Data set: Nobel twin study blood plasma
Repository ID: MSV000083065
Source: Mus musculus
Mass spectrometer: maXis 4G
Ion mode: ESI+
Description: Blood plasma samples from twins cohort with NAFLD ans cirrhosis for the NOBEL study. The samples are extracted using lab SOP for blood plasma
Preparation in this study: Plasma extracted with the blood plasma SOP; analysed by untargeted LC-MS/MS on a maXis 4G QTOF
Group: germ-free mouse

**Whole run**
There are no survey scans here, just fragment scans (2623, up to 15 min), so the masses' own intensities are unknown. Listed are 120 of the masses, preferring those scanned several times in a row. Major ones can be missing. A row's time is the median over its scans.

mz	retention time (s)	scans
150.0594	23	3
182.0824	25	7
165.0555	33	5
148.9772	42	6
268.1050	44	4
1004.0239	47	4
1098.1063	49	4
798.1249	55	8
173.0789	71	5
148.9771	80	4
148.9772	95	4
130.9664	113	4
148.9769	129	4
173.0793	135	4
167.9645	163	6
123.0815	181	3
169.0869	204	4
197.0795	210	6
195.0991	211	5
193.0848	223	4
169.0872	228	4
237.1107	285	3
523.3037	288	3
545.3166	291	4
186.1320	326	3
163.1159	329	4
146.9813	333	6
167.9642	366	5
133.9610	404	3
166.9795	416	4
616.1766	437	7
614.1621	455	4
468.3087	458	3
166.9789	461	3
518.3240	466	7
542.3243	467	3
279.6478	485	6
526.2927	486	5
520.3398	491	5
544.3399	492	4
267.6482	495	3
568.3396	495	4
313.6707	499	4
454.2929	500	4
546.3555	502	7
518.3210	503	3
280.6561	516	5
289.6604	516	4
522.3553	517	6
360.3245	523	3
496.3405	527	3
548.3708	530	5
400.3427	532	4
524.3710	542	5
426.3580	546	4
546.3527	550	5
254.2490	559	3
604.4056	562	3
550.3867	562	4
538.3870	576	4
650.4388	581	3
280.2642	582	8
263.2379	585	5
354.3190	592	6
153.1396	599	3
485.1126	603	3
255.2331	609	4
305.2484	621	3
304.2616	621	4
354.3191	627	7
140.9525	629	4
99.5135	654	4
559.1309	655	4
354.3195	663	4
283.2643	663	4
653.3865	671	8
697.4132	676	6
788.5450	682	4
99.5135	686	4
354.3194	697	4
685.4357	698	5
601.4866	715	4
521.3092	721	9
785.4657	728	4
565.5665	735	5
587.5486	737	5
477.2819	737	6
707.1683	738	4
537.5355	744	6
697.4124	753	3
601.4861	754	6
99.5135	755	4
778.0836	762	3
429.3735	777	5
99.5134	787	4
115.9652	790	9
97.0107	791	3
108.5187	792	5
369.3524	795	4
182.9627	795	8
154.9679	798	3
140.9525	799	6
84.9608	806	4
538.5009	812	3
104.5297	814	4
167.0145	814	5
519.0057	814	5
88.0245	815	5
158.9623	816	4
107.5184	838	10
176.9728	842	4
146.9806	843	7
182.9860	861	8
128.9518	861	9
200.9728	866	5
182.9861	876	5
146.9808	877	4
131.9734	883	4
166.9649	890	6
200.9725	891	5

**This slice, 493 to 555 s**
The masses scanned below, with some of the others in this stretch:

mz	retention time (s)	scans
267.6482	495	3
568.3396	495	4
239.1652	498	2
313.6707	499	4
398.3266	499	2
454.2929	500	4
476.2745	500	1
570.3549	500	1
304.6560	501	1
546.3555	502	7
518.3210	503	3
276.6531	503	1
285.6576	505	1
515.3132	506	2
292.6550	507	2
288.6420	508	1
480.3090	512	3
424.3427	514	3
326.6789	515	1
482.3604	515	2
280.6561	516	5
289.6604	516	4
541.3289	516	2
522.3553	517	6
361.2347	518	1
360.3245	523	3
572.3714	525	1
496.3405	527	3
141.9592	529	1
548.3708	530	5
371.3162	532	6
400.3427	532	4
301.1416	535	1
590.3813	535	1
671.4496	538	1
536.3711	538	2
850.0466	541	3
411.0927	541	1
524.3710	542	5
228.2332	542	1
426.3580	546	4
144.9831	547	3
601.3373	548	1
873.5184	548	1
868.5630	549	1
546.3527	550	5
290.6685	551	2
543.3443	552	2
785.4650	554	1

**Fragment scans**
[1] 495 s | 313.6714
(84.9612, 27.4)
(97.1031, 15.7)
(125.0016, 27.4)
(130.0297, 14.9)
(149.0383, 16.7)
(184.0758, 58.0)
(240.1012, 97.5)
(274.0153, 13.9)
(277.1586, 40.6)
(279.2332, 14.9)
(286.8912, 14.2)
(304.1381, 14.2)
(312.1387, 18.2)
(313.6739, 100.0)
Unassigned.

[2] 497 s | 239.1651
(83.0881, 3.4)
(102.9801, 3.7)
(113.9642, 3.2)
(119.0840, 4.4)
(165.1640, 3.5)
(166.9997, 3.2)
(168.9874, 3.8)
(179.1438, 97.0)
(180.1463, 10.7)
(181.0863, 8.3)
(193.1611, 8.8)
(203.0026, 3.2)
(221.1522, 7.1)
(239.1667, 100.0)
Mass differences fit C2H4O2 to 179.1438. Candidate ion formulas, none certain: C14H23O3+ 0.81. Assuming C14H23O3+: assigned product ions: 181.0863 C10H13O3+, 179.1438 C12H19O+.

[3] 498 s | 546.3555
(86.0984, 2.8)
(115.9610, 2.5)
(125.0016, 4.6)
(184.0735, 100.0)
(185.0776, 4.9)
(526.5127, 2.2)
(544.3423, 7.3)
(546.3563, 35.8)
Probably LPC 20:3, C28H52NO7P, as [M+H]+.
Fragment ions: 184.0735 = C5H15NO4P+ | 546.3563 = C28H53NO7P+ (precursor)

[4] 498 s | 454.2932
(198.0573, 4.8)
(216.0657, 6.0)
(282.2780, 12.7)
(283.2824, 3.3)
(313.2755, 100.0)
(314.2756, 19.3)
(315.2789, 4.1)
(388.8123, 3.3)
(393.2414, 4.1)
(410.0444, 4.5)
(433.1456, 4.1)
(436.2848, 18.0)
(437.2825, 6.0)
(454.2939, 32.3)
lysophosphatidylethanolamine; LPE 16:0; C21H44NO7P; [M+H]+. Branching and the place of the chain on the backbone are not determined.
Fragment ions: 282.2780 = C18H36NO+ | 393.2414 = C19H38O6P+ | 454.2939 = C21H45NO7P+ (precursor)

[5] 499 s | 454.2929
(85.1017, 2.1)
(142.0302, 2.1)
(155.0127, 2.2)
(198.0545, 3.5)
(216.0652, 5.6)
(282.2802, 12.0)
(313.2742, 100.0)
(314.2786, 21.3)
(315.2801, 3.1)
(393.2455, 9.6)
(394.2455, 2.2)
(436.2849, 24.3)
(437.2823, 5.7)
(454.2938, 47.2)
Level 3: LPE 16:0 | C21H44NO7P | [M+H]+.
Fragment ions: 282.2802 = C18H36NO+ | 313.2742 = C19H37O3+ | 454.2938 = C21H45NO7P+ (precursor)

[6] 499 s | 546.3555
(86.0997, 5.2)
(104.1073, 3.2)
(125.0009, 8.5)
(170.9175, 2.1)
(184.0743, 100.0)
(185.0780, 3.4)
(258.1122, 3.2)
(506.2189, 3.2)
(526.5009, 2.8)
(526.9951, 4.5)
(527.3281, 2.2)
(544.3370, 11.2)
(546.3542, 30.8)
lysophosphatidylcholine; LPC 20:3; C28H52NO7P; [M+H]+.
Fragment ions: 184.0743 = C5H15NO4P+ | 546.3542 = C28H53NO7P+ (precursor)

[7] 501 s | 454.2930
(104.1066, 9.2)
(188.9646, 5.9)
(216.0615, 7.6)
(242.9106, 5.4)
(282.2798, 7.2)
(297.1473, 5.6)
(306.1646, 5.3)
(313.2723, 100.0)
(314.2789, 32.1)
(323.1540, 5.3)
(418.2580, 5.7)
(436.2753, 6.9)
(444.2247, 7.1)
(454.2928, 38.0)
Lipid: LPE 16:0 (C21H44NO7P, [M+H]+).
Fragment ions: 282.2798 = C18H36NO+ | 297.1473 = C12H26O6P+ | 313.2723 = C19H37O3+ | 454.2928 = C21H45NO7P+ (precursor)

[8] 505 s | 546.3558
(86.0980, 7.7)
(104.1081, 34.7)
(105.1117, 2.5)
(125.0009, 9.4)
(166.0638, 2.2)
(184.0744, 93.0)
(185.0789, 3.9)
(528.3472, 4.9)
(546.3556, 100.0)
Fragments are those of a lysophosphatidylcholine. Mass fits LPC 20:3, C28H52NO7P, as [M+H]+.
Fragment ions: 528.3472 = C28H51NO6P+

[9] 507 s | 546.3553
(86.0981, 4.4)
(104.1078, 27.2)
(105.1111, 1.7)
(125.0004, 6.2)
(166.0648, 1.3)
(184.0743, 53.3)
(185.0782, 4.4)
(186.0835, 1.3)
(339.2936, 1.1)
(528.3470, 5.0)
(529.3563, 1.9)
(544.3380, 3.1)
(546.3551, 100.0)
Fragments are those of a lysophosphatidylcholine. Mass fits LPC 20:3, C28H52NO7P, as [M+H]+.
Fragment ions: 104.1078 = C5H14NO+ | 125.0004 = C2H6O4P+ | 528.3470 = C28H51NO6P+ | 546.3551 = C28H53NO7P+ (precursor)

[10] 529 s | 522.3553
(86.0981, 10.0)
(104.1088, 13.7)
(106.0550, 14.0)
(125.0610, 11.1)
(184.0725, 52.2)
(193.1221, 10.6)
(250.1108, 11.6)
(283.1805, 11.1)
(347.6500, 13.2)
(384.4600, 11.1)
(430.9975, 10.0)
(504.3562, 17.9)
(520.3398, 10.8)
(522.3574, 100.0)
Tentative composition C26H53NO7P+.

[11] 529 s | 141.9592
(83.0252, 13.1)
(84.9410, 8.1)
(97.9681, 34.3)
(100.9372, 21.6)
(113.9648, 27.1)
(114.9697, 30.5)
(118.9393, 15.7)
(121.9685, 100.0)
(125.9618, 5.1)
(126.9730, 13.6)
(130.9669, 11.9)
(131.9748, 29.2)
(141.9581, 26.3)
Reads as inorganic or metal-containing ion.

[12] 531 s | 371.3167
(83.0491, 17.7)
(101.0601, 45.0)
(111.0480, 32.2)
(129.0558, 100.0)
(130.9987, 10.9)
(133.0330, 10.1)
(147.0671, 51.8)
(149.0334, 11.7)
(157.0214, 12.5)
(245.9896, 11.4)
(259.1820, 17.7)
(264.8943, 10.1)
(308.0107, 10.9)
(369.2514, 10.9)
Tentative composition C22H43O4+. Some main peaks are unassigned, so the spectrum may be mixed.

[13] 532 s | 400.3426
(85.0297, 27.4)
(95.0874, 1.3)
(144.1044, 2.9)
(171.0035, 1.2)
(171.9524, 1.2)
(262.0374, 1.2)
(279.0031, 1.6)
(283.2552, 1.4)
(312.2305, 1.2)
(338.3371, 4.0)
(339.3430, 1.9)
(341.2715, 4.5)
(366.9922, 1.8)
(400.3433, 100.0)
Ion formula C23H46NO4+; adduct and structure open.

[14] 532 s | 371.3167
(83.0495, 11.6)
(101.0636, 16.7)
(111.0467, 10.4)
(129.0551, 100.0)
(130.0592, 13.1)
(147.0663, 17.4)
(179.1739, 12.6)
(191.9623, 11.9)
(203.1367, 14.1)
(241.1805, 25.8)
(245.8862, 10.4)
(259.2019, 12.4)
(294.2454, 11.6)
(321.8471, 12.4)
Tentative composition C22H43O4+. Some main peaks are unassigned, so the spectrum may be mixed.

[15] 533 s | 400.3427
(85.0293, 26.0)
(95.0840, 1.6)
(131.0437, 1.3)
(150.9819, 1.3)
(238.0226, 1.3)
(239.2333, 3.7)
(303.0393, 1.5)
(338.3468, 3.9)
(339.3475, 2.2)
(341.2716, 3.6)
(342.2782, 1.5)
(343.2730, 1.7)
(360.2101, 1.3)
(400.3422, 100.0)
C23H46NO4+; most likely C23H46NO4 as [M]+. No structure assigned.
Fragment ions: 85.0293 = C4H5O2+ | 400.3422 = C23H46NO4+ (precursor)

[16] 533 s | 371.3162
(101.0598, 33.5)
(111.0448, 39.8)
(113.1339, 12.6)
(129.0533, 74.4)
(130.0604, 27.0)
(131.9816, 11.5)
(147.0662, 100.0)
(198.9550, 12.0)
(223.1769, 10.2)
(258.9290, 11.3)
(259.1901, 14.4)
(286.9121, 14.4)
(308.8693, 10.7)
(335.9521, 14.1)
Ion formula C22H43O4+; adduct and structure open.

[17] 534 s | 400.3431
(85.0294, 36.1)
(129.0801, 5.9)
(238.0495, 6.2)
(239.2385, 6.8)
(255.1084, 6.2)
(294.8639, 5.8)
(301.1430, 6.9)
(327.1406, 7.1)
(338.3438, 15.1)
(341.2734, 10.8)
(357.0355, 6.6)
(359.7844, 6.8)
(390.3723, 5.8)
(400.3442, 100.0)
Tentative composition C23H46NO4+.

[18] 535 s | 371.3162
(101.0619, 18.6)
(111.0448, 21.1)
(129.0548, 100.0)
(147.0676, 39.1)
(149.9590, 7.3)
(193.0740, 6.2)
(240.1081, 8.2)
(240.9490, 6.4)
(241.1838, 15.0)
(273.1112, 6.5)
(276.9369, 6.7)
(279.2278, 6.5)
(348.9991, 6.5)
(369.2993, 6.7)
Ion formula C22H43O4+; adduct and structure open.
Fragment ions: 111.0448 = C6H7O2+ | 129.0548 = C6H9O3+

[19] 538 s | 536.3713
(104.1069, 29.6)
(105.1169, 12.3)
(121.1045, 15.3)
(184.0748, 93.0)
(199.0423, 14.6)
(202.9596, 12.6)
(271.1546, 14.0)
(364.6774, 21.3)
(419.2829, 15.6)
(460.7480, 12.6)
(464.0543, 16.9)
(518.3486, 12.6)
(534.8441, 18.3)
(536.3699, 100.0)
Level 3: LPC 19:1 | C27H54NO7P | [M+H]+.
Fragment ions: 104.1069 = C5H14NO+ | 184.0748 = C12H10NO+ | 536.3699 = C27H55NO7P+ (precursor)

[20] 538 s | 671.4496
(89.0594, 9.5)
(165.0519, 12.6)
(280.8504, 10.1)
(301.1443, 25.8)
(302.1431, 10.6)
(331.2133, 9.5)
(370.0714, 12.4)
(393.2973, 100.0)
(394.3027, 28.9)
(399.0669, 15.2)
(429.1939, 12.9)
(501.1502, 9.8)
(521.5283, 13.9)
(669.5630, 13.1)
No annotation.

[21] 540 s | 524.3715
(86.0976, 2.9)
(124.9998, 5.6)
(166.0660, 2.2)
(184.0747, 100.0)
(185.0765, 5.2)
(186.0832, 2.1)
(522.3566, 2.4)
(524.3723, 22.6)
Ion formula C26H55NO7P+; adduct and structure open.
Fragment ions: 124.9998 = C2H6O4P+ | 184.0747 = C12H10NO+ | 524.3723 = C26H55NO7P+ (precursor)

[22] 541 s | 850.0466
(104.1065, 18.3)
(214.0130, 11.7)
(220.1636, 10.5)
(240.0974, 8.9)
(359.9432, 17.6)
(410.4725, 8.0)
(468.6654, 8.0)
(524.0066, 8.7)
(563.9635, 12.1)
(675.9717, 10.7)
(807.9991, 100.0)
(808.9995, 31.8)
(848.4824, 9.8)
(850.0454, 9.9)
Mass differences fit C3H6 to 807.9991.

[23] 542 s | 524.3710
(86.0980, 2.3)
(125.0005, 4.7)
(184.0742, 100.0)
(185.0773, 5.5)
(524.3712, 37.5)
Ion formula C26H55NO7P+; adduct and structure open.
Fragment ions: 125.0005 = C2H6O4P+ | 184.0742 = C5H15NO4P+ | 524.3712 = C26H55NO7P+ (precursor)

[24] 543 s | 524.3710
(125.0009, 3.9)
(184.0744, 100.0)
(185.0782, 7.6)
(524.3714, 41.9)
Ion formula C26H55NO7P+; adduct and structure open. A better scan would help confirm this.

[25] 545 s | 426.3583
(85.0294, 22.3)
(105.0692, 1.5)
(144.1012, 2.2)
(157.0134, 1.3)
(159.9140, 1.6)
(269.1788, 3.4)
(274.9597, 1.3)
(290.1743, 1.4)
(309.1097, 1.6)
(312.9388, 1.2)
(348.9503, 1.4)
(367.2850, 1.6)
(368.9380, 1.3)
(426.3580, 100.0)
acylcarnitine; CAR 18:1; C25H47NO4; [M+H]+. The chain is known only by its carbons and double bonds.
Fragment ions: 105.0692 = C8H9+ | 144.1012 = C7H14NO2+ | 367.2850 = C22H39O4+ | 426.3580 = C25H48NO4+ (precursor)

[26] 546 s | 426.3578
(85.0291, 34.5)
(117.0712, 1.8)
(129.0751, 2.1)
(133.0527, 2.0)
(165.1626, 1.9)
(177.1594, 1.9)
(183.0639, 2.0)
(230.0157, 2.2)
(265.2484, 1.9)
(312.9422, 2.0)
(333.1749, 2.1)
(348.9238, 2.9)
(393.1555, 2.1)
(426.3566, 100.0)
Ion formula C25H48NO4+; adduct and structure open.
Fragment ions: 85.0291 = C4H5O2+ | 426.3566 = C25H48NO4+ (precursor)

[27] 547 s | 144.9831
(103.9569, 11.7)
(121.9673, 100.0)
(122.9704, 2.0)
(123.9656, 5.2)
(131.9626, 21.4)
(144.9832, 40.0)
Tentative composition C5H2N2NaS+. The call may need more than this one scan. Some main peaks are unassigned, so the spectrum may be mixed.

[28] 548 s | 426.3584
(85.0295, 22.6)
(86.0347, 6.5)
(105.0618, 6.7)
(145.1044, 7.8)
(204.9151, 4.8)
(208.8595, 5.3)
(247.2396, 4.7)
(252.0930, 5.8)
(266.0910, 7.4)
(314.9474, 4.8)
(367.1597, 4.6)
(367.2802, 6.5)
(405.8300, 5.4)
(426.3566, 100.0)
Ion formula C25H48NO4+; adduct and structure open. A better scan would help confirm this.

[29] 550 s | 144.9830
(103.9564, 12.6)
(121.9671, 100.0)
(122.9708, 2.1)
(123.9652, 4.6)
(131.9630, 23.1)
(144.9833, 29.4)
Tentative composition C5H2N2NaS+. The call may need more than this one scan. Some main peaks are unassigned, so the spectrum may be mixed.

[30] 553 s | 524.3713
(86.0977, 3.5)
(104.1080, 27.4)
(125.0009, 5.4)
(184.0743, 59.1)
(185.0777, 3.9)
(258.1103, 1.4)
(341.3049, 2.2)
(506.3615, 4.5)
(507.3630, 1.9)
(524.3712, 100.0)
Level 3: LPC 18:0 | C26H54NO7P | [M+H]+.
Fragment ions: 506.3615 = C26H53NO6P+ | 524.3712 = C26H55NO7P+ (precursor)

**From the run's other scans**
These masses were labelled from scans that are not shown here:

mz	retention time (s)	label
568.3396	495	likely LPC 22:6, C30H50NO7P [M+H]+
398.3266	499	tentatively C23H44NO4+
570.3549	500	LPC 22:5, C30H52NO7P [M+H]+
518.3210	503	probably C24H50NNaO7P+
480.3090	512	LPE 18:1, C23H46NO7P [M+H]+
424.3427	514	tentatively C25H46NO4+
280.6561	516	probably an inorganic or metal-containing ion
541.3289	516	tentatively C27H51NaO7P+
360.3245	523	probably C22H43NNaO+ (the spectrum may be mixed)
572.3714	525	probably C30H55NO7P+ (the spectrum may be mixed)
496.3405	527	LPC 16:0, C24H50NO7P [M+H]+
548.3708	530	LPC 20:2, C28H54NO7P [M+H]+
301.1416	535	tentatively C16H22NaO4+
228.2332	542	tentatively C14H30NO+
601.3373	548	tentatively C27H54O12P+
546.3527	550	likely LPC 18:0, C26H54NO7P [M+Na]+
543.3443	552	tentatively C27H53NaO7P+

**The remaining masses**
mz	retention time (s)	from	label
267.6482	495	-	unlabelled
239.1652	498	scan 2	unlabelled
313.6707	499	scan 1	unlabelled
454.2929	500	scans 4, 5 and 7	LPE 16:0, C21H44NO7P [M+H]+
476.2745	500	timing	probably [M+Na]+ of the molecule that gives 454.2929 (LPE 16:0)
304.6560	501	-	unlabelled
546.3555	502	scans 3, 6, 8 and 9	likely LPC 20:3, C28H52NO7P [M+H]+
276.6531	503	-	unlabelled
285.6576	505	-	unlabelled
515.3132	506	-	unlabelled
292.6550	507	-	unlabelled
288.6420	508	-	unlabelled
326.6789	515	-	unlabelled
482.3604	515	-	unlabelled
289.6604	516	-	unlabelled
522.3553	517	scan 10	tentatively C26H53NO7P+
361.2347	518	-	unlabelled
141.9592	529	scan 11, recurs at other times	probably an inorganic or metal-containing ion (perhaps background, or a peak's tail)
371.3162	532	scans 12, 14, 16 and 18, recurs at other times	tentatively C22H43O4+ (the spectrum may be mixed) (perhaps background, or a peak's tail)
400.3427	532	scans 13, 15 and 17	probably C23H46NO4 [M]+
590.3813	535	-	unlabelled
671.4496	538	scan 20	unlabelled
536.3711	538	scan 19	LPC 19:1, C27H54NO7P [M+H]+
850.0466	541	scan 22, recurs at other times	unlabelled (perhaps background, or a peak's tail)
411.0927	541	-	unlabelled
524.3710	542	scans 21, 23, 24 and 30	LPC 18:0, C26H54NO7P [M+H]+
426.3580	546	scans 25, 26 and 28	CAR 18:1, C25H47NO4 [M+H]+
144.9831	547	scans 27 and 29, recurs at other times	tentatively C5H2N2NaS+ (the spectrum may be mixed) (perhaps background, or a peak's tail)
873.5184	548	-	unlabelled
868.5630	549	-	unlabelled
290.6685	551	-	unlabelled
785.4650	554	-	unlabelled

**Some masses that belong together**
- At 500 s, 2 masses probably come from one molecule, LPE 16:0 (C21H44NO7P): 454.2929 [M+H]+ and 476.2745 [M+Na]+.